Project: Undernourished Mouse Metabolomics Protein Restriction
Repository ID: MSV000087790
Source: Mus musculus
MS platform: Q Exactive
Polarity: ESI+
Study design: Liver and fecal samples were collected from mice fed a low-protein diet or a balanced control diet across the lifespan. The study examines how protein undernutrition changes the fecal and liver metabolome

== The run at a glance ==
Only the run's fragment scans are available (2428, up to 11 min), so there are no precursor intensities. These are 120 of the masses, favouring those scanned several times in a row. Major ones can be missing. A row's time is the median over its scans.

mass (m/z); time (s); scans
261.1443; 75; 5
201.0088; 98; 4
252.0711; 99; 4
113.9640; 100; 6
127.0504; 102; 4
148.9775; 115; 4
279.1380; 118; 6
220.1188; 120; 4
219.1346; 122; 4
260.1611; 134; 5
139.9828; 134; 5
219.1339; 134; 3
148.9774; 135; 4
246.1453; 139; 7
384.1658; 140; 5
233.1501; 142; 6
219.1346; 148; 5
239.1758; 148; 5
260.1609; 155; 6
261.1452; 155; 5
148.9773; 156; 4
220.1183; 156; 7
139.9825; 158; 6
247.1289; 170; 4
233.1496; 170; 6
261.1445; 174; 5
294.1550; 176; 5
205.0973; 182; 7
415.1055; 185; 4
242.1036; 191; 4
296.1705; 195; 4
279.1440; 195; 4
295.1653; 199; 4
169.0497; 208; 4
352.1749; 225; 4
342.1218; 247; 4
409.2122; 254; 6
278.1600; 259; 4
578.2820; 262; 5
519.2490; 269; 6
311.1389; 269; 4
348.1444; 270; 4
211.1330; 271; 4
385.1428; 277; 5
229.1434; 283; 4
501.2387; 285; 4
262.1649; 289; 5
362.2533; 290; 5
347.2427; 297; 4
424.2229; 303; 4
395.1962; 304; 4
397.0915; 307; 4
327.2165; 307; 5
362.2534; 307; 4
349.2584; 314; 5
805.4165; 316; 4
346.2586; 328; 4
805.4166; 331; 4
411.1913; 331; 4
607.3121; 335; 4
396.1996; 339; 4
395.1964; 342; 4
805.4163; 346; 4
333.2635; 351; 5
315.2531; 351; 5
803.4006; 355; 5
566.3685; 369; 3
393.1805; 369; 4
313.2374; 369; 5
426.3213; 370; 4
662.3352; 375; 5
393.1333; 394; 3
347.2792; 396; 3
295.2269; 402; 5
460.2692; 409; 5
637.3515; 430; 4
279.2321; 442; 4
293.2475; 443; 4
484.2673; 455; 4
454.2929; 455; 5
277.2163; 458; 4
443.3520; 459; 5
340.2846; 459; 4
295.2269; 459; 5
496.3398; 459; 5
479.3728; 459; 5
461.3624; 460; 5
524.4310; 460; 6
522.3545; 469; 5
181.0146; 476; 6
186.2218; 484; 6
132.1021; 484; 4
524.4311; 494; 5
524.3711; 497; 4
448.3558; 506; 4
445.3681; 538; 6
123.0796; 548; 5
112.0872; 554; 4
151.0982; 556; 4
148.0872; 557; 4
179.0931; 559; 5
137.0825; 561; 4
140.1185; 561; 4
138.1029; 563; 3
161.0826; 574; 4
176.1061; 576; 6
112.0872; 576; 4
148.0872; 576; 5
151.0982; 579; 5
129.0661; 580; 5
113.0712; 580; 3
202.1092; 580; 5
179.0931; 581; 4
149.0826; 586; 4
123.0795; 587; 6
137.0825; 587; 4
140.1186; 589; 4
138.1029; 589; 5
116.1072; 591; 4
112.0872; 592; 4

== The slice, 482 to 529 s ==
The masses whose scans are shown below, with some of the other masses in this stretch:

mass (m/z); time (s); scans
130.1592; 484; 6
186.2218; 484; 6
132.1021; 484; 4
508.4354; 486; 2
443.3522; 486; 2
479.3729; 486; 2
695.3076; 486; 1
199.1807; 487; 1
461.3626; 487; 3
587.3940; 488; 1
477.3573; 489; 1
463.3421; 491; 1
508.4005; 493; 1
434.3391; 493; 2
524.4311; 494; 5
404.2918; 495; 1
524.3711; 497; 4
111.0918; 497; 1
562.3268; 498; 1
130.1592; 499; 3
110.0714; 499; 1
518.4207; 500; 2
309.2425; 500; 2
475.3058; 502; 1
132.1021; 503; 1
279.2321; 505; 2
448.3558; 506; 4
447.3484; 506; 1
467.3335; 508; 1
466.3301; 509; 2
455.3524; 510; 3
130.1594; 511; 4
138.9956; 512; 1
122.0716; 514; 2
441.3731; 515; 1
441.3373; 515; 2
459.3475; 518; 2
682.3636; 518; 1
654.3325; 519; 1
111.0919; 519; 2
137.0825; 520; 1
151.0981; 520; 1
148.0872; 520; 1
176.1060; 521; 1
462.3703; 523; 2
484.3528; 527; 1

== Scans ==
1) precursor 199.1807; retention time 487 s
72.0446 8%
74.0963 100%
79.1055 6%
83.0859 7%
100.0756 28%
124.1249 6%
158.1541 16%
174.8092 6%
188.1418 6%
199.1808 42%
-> Ion C11H23N2O+, likely [M+H]+ of C11H22N2O; structure open. (p = 0.82).
Ranked candidates for C11H22N2O [M+H]+:
36% 3-cyclohexyl-1,1-diethylurea, CCN(CC)C(=O)NC1CCCCC1
64% other
Annotated peaks:
199.1808 C11H23N2O+ precursor
158.1541 C9H20NO+ (C2H3N lost)
100.0756 C5H10NO+ (C6H13N lost)
83.0859 C6H11+
74.0963 C4H12N+
72.0446 C3H6NO+

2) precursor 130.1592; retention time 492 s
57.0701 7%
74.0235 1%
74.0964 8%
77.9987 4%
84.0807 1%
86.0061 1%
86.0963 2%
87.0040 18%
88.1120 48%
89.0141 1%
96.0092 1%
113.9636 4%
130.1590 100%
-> Composition C8H20N+; not identified further. (p = 1.00). Likely class: Organonitrogen compounds. May be an in-source fragment.
Annotated peaks:
130.1590 C8H20N+ precursor
88.1120 C5H14N+ (C3H6 lost)
74.0964 C4H12N+ (C4H8 lost)
57.0701 C4H9+ (C4H11N lost)

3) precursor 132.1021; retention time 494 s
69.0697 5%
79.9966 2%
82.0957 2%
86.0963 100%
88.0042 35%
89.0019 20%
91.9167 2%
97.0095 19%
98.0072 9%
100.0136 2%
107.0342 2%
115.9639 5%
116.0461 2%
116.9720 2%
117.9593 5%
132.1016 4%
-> Ion C6H14NO2+, likely [M+H]+ of C6H13NO2; structure open. (p = 1.00). Likely class: Carboxylic acids and derivatives.
Ranked candidates for C6H13NO2 [M+H]+:
13% Leucine, CC(C)CC(N)C(=O)O
6% Isoleucine, CCC(C)C(N)C(=O)O
4% Norleucine, CCCCC(N)C(=O)O
77% other
Annotated peaks:
132.1016 C6H14NO2+ precursor
86.0963 C5H12N+ (CH2O2 lost)
69.0697 C5H9+ (CH5NO2 lost)

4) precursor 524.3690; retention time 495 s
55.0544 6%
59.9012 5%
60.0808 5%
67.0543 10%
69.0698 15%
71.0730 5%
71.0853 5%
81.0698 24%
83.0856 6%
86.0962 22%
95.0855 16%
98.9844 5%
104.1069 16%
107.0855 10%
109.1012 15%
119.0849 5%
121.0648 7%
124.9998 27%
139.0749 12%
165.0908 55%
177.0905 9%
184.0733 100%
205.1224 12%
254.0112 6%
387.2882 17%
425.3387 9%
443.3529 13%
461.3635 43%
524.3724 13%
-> lysophosphatidylcholine; LPC 18:0; C26H54NO7P; [M+H]+.
Annotated peaks:
524.3724 C26H55NO7P+ precursor
425.3387 C22H50O5P+ (C4H5NO2 lost)
387.2882 C25H39O3+
205.1224 C13H17O2+
184.0733 C5H15NO4P+
177.0905 C11H13O2+
165.0908 C10H13O2+
139.0749 C8H11O2+
124.9998 C2H6O4P+
121.0648 C8H9O+
119.0849 C9H11+
109.1012 C8H13+
107.0855 C8H11+
104.1069 C5H14NO+
98.9844 H4O4P+
95.0855 C7H11+
86.0962 C5H12N+
83.0856 C6H11+
81.0698 C6H9+
71.0853 C5H11+
69.0698 C5H9+
67.0543 C5H7+
60.0808 C3H10N+
55.0544 C4H7+

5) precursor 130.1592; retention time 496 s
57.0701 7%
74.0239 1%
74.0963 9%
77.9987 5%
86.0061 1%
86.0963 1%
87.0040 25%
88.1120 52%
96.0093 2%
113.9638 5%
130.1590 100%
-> Composition C8H20N+; not identified further. (p = 1.00). Likely class: Organonitrogen compounds. May be an in-source fragment.
Annotated peaks:
130.1590 C8H20N+ precursor
88.1120 C5H14N+ (C3H6 lost)
74.0963 C4H12N+ (C4H8 lost)
57.0701 C4H9+ (C4H11N lost)

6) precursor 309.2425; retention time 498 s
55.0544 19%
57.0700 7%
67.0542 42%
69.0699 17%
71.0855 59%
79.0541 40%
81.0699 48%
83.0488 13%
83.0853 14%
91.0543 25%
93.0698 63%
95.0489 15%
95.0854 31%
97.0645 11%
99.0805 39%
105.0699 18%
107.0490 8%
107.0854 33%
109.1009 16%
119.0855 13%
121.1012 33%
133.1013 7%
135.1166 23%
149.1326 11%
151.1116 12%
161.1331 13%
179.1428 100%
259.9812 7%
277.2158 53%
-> Composition C19H33O3+; not identified further. (p = 1.00). Likely class: Fatty Acyls.
Annotated peaks:
277.2158 C18H29O2+ (CH4O lost)
179.1428 C12H19O+
161.1331 C12H17+
151.1116 C10H15O+
149.1326 C11H17+
135.1166 C10H15+
133.1013 C10H13+
121.1012 C9H13+
119.0855 C9H11+
109.1009 C8H13+
107.0854 C8H11+
107.0490 C7H7O+
105.0699 C8H9+
99.0805 C6H11O+
97.0645 C6H9O+
95.0854 C7H11+
95.0489 C6H7O+
93.0698 C7H9+
91.0543 C7H7+
83.0853 C6H11+
83.0488 C5H7O+
81.0699 C6H9+
79.0541 C6H7+
71.0855 C5H11+
69.0699 C5H9+
67.0542 C5H7+
57.0700 C4H9+
55.0544 C4H7+

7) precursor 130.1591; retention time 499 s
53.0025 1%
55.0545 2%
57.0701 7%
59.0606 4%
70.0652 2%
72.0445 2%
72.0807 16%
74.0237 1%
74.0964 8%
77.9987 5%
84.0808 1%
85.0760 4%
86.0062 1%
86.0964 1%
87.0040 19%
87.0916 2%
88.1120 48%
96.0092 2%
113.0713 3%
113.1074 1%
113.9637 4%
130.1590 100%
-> Composition C8H20N+; not identified further. (p = 0.96).
Annotated peaks:
130.1590 C8H20N+ precursor
88.1120 C5H14N+ (C3H6 lost)
74.0964 C4H12N+ (C4H8 lost)
72.0807 C4H10N+ (C4H10 lost)
57.0701 C4H9+ (C4H11N lost)
55.0545 C4H7+

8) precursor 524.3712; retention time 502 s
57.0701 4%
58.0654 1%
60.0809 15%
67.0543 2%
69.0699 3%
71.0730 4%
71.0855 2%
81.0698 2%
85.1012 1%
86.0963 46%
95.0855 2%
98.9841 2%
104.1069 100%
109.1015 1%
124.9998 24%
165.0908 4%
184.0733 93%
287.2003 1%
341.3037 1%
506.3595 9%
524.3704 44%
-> [M+H]+ of LPC 18:0, C26H54NO7P (rule-based lipid annotation).
Annotated peaks:
524.3704 C26H55NO7P+ precursor
506.3595 C26H53NO6P+ (H2O lost)
184.0733 C5H15NO4P+
165.0908 C10H13O2+
124.9998 C2H6O4P+
104.1069 C5H14NO+
86.0963 C5H12N+
60.0809 C3H10N+

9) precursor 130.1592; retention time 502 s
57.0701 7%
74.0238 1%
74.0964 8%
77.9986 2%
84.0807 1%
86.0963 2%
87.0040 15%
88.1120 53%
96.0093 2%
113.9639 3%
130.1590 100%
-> Composition C8H20N+; not identified further. (p = 1.00). Likely class: Organonitrogen compounds.
Annotated peaks:
130.1590 C8H20N+ precursor
88.1120 C5H14N+ (C3H6 lost)
74.0964 C4H12N+ (C4H8 lost)
57.0701 C4H9+ (C4H11N lost)

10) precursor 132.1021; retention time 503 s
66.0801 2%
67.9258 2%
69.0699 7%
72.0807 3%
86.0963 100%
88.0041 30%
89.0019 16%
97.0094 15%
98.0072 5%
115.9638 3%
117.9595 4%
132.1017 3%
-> Ion C6H14NO2+, likely [M+H]+ of C6H13NO2; structure open. (p = 1.00). Likely class: Carboxylic acids and derivatives.
Ranked candidates for C6H13NO2 [M+H]+:
13% Leucine, CC(C)CC(N)C(=O)O
6% Isoleucine, CCC(C)C(N)C(=O)O
4% Norleucine, CCCCC(N)C(=O)O
77% other
Annotated peaks:
132.1017 C6H14NO2+ precursor
86.0963 C5H12N+ (CH2O2 lost)
69.0699 C5H9+ (CH5NO2 lost)

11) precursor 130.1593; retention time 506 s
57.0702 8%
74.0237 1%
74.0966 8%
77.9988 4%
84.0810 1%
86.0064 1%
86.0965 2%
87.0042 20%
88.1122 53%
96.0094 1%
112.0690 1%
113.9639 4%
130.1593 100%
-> Composition C8H20N+; not identified further. (p = 1.00). Likely class: Organonitrogen compounds.
Annotated peaks:
130.1593 C8H20N+ precursor
88.1122 C5H14N+ (C3H6 lost)
74.0966 C4H12N+ (C4H8 lost)
57.0702 C4H9+ (C4H11N lost)

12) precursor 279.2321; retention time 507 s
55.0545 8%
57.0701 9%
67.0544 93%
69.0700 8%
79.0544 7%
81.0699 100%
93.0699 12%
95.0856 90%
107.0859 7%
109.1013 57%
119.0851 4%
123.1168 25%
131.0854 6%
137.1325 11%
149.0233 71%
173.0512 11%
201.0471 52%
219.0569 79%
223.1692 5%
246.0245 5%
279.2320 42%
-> Composition C18H31O2+; not identified further. (p = 0.99). Likely class: Fatty Acyls.
Annotated peaks:
279.2320 C18H31O2+ precursor
223.1692 C14H23O2+ (C4H8 lost)
137.1325 C10H17+
131.0854 C10H11+
123.1168 C9H15+
119.0851 C9H11+
109.1013 C8H13+
107.0859 C8H11+
95.0856 C7H11+
93.0699 C7H9+
81.0699 C6H9+
79.0544 C6H7+
69.0700 C5H9+
67.0544 C5H7+
57.0701 C4H9+
55.0545 C4H7+

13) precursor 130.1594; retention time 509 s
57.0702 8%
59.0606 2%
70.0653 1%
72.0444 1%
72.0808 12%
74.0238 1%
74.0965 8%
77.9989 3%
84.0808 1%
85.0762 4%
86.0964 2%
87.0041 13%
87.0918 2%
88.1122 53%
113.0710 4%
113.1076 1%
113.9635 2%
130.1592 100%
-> Composition C8H20N+; not identified further. (p = 1.00). Likely class: Organonitrogen compounds.
Annotated peaks:
130.1592 C8H20N+ precursor
88.1122 C5H14N+ (C3H6 lost)
74.0965 C4H12N+ (C4H8 lost)
72.0808 C4H10N+ (C4H10 lost)
57.0702 C4H9+ (C4H11N lost)

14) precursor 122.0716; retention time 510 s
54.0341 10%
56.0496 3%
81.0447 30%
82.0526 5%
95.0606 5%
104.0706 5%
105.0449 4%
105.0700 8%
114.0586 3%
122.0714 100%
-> Composition C6H8N3+; not identified further. (p = 1.00).
Annotated peaks:
122.0714 C6H8N3+ precursor
105.0449 C6H5N2+ (NH3 lost)
95.0606 C5H7N2+ (HCN lost)
81.0447 C4H5N2+ (C2H3N lost)
56.0496 C3H6N+ (C3H2N2 lost)
54.0341 C3H4N+ (C3H4N2 lost)

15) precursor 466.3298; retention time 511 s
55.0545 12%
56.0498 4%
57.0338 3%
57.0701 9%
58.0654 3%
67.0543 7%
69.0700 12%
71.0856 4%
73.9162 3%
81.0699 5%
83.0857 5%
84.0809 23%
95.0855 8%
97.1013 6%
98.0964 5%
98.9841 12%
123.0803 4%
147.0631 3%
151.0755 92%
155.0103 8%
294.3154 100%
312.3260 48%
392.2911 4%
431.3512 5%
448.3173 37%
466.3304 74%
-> Ion C23H49NO6P+, likely [M+H]+ of C23H48NO6P; structure open. (p = 0.94).
Annotated peaks:
466.3304 C23H49NO6P+ precursor
448.3173 C23H47NO5P+ (H2O lost)
312.3260 C20H42NO+
294.3154 C20H40N+
155.0103 C3H8O5P+
151.0755 C9H11O2+
123.0803 C8H11O+
98.9841 H4O4P+
98.0964 C6H12N+
97.1013 C7H13+
95.0855 C7H11+
84.0809 C5H10N+
83.0857 C6H11+
81.0699 C6H9+
69.0700 C5H9+
67.0543 C5H7+
57.0701 C4H9+
56.0498 C3H6N+
55.0545 C4H7+

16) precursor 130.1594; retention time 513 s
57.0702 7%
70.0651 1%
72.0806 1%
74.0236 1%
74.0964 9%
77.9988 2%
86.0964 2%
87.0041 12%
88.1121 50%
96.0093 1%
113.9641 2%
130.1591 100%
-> Composition C8H20N+; not identified further. (p = 1.00). Likely class: Organonitrogen compounds.
Annotated peaks:
130.1591 C8H20N+ precursor
88.1121 C5H14N+ (C3H6 lost)
74.0964 C4H12N+ (C4H8 lost)
57.0702 C4H9+ (C4H11N lost)

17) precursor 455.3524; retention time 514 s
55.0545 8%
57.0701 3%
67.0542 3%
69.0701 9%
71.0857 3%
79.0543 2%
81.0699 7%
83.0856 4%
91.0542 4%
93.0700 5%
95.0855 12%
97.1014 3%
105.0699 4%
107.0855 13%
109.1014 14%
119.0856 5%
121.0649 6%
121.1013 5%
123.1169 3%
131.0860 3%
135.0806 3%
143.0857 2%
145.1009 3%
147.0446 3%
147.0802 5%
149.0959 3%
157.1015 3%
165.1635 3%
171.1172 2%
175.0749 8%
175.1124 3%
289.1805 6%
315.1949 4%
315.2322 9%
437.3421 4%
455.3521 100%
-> Composition C30H47O3+; not identified further. (p = 1.00).
Annotated peaks:
455.3521 C30H47O3+ precursor
437.3421 C30H45O2+ (H2O lost)
315.2322 C21H31O2+
315.1949 C20H27O3+
289.1805 C18H25O3+
175.1124 C12H15O+
175.0749 C11H11O2+
171.1172 C13H15+
165.1635 C12H21+
157.1015 C12H13+
149.0959 C10H13O+
147.0802 C10H11O+
147.0446 C9H7O2+
145.1009 C11H13+
143.0857 C11H11+
135.0806 C9H11O+
131.0860 C10H11+
123.1169 C9H15+
121.1013 C9H13+
121.0649 C8H9O+
119.0856 C9H11+
109.1014 C8H13+
107.0855 C8H11+
105.0699 C8H9+
97.1014 C7H13+
95.0855 C7H11+
93.0700 C7H9+
91.0542 C7H7+
83.0856 C6H11+
81.0699 C6H9+
79.0543 C6H7+
71.0857 C5H11+
69.0701 C5H9+
67.0542 C5H7+
57.0701 C4H9+
55.0545 C4H7+

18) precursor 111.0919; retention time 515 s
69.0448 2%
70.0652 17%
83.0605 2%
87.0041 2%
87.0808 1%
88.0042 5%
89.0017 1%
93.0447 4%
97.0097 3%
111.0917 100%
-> Composition C6H11N2+; not identified further. (p = 1.00).
Annotated peaks:
111.0917 C6H11N2+ precursor
83.0605 C4H7N2+ (C2H4 lost)
70.0652 C4H8N+ (C2H3N lost)
69.0448 C3H5N2+ (C3H6 lost)

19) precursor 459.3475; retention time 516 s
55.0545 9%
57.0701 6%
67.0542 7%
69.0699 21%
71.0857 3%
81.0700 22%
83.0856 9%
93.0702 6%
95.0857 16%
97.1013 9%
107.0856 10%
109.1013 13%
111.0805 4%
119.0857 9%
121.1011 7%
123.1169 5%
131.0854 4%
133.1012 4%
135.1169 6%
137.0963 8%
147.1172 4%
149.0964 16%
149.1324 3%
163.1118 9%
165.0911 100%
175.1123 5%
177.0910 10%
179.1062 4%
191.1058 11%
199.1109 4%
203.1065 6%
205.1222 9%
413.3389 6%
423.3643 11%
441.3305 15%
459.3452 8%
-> Composition C29H47O4+; not identified further. (p = 1.00). Likely class: Prenol lipids.
Annotated peaks:
459.3452 C29H47O4+ precursor
205.1222 C13H17O2+
203.1065 C13H15O2+
191.1058 C12H15O2+
179.1062 C11H15O2+
177.0910 C11H13O2+
175.1123 C12H15O+
165.0911 C10H13O2+
163.1118 C11H15O+
149.0964 C10H13O+
137.0963 C9H13O+
135.1169 C10H15+
133.1012 C10H13+
123.1169 C9H15+
121.1011 C9H13+
119.0857 C9H11+
109.1013 C8H13+
107.0856 C8H11+
97.1013 C7H13+
95.0857 C7H11+
93.0702 C7H9+
83.0856 C6H11+
81.0700 C6H9+
69.0699 C5H9+
67.0542 C5H7+
57.0701 C4H9+
55.0545 C4H7+

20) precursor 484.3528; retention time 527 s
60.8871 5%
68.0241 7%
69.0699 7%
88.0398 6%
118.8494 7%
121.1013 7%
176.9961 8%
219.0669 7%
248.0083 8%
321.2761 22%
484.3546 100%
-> By mass alone: 121.1013 C9H13+, 69.0699 C5H9+, 68.0241 C2H2N3+.

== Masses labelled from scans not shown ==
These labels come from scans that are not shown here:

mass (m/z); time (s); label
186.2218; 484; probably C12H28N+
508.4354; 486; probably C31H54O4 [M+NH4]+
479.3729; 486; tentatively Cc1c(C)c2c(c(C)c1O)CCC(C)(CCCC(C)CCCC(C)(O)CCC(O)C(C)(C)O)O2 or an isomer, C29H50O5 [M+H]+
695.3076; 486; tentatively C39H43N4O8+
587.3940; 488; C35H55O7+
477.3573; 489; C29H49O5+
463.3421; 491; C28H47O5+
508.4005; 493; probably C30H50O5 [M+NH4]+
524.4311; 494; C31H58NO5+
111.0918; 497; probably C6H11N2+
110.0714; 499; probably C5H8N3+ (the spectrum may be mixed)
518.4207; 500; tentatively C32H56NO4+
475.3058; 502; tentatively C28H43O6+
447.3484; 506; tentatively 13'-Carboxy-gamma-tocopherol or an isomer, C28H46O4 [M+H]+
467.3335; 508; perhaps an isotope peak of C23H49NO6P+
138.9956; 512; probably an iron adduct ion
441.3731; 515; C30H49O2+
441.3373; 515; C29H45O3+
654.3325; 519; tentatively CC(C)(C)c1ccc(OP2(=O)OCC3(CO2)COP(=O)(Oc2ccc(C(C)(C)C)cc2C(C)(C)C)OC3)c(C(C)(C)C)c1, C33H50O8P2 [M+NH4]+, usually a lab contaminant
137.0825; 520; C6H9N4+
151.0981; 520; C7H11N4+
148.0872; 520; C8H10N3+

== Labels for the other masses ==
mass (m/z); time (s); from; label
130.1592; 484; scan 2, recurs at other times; C8H20N+ (perhaps background, or a peak's tail)
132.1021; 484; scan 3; probably C6H13NO2 [M+H]+
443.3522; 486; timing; probably [M+H-2H2O]+ of the molecule that gives 479.3729 (C29H50O5)
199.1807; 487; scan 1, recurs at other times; probably C11H22N2O [M+H]+ (perhaps background, or a peak's tail)
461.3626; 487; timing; probably [M+H-H2O]+ of the molecule that gives 479.3729 (C29H50O5)
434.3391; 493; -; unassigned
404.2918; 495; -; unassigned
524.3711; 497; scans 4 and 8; LPC 18:0, C26H54NO7P [M+H]+
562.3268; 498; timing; probably [M+K]+ of the molecule that gives 524.3711 (LPC 18:0)
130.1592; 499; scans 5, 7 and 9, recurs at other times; C8H20N+ (perhaps background, or a peak's tail)
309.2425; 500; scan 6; C19H33O3+
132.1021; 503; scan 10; probably C6H13NO2 [M+H]+
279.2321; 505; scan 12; C18H31O2+
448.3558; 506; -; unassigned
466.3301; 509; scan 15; probably C23H48NO6P [M+H]+
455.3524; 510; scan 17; C30H47O3+
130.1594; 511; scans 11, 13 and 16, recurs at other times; C8H20N+ (perhaps background, or a peak's tail)
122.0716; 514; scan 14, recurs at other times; C6H8N3+ (perhaps background, or a peak's tail)
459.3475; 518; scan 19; C29H47O4+
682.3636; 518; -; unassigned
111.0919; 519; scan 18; C6H11N2+
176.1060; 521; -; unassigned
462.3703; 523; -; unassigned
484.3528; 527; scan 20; unassigned

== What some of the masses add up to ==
- At 486 s, 3 masses probably come from one molecule, tentatively Cc1c(C)c2c(c(C)c1O)CCC(C)(CCCC(C)CCCC(C)(O)CCC(O)C(C)(C)O)O2 or an isomer (C29H50O5): 479.3729 [M+H]+, 461.3626 [M+H-H2O]+ and 443.3522 [M+H-2H2O]+.
- At 497 s, 2 masses probably come from one molecule, LPC 18:0 (C26H54NO7P): 524.3711 [M+H]+ and 562.3268 [M+K]+.